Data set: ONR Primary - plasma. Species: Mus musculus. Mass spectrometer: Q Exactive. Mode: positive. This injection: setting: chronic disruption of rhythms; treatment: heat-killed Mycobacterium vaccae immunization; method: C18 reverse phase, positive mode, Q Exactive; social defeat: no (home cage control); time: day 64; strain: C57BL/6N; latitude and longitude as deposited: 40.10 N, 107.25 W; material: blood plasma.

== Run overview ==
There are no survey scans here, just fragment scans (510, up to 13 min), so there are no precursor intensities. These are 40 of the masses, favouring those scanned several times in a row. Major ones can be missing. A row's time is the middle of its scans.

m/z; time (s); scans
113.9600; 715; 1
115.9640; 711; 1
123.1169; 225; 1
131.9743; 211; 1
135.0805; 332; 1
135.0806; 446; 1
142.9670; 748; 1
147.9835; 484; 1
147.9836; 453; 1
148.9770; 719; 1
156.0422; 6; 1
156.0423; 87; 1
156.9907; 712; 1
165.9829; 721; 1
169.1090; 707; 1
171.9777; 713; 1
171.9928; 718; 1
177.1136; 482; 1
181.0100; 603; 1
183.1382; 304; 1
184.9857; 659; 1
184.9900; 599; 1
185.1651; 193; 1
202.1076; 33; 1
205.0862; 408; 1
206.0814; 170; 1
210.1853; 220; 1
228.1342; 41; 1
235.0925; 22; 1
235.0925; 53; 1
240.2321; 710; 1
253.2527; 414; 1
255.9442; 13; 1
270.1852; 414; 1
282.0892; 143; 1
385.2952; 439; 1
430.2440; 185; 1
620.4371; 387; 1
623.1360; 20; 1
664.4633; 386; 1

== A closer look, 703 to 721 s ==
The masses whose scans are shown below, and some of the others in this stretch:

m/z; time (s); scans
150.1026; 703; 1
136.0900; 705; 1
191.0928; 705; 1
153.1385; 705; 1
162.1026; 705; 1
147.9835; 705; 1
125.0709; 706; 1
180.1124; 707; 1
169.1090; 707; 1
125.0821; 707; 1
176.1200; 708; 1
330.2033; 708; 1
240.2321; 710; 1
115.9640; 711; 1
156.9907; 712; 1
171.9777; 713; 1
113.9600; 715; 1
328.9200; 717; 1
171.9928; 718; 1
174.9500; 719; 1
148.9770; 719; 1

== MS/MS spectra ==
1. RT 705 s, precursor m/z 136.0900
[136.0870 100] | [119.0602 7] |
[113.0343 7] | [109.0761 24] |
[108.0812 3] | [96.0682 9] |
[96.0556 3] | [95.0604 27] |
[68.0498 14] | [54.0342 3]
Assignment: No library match. No confident formula.

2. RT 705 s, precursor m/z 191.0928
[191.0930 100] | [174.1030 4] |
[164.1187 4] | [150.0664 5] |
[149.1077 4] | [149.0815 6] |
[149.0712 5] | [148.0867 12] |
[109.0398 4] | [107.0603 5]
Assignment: Ion formula probably C9H11N4O+. Estimated probability 0.87.
Peaks: 107.0603 C6H7N2+ (loss of C3H4N2O) | 109.0398 C5H5N2O+ (loss of C4H6N2) | 148.0867 C8H10N3+ (loss of HNCO) | 149.0712 C8H9N2O+ (loss of CH2N2) | 149.0815 C7H9N4+ (loss of C2H2O) | 150.0664 C7H8N3O+ (loss of C2H3N) | 191.0930 C9H11N4O+ precursor

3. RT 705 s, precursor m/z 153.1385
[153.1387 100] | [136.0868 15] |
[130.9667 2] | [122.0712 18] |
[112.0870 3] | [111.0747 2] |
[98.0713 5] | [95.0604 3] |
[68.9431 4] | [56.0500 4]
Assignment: Composition C9H17N2+; not identified further. This ion alone may not settle the call.

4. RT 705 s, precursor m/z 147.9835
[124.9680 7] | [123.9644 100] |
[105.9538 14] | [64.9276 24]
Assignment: Likely inorganic or metal-containing ion. Estimated probability 0.80.

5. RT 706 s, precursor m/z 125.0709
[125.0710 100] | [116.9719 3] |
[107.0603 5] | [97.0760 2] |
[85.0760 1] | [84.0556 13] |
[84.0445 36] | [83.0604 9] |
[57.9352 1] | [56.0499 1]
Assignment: Composition C6H9N2O+; not identified further. Estimated probability 1.00.
Peaks: 83.0604 C4H7N2+ (loss of C2H2O) | 84.0445 C4H6NO+ (loss of C2H3N) | 97.0760 C5H9N2+ (loss of CO) | 107.0603 C6H7N2+ (loss of H2O) | 125.0710 C6H9N2O+ precursor

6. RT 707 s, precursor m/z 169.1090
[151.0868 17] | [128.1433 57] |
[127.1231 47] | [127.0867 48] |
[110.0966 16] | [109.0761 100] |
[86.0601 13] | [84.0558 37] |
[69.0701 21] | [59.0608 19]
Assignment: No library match. No confident formula. By mass alone: 127.0867 C6H11N2O+, 110.0966 C7H12N+, 109.0761 C6H9N2+, 86.0601 C4H8NO+, 84.0558 C3H6N3+, 59.0608 C2H7N2+.

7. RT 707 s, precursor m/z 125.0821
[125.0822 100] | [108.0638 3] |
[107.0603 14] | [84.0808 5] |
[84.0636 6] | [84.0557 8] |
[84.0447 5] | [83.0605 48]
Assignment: Likely formula C5H8N4 ([M+H]+, ion C5H9N4+). Estimated probability 0.92.
Chance of each structure for C5H8N4 [M+H]+: 4,6-dimethyl-1,3,5-triazin-2-amine, Cc1nc(C)nc(N)n1: 22% | other: 78%
Peaks: 83.0605 C4H7N2+ (loss of CH2N2) | 84.0557 C3H6N3+ (loss of C2H3N) | 125.0822 C5H9N4+ precursor

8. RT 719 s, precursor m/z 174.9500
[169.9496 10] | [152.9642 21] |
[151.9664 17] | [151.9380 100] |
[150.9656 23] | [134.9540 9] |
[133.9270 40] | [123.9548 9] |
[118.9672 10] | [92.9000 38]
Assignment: Likely inorganic or metal-containing ion. Estimated probability 0.80.

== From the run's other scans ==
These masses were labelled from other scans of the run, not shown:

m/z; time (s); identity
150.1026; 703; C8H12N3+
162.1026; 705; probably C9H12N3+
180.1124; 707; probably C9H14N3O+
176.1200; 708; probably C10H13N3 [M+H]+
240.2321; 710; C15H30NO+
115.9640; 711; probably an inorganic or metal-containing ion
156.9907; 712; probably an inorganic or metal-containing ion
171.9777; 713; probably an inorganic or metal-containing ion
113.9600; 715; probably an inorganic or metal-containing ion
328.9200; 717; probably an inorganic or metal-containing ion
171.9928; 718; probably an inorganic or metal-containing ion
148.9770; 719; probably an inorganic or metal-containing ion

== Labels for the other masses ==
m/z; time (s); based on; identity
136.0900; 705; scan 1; not assigned
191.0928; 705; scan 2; tentatively C9H11N4O+
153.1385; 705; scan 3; probably C9H17N2+
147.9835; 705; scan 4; probably an inorganic or metal-containing ion
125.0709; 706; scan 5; C6H9N2O+
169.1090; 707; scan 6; not assigned
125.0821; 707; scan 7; probably C5H8N4 [M+H]+
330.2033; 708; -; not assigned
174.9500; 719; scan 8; probably an inorganic or metal-containing ion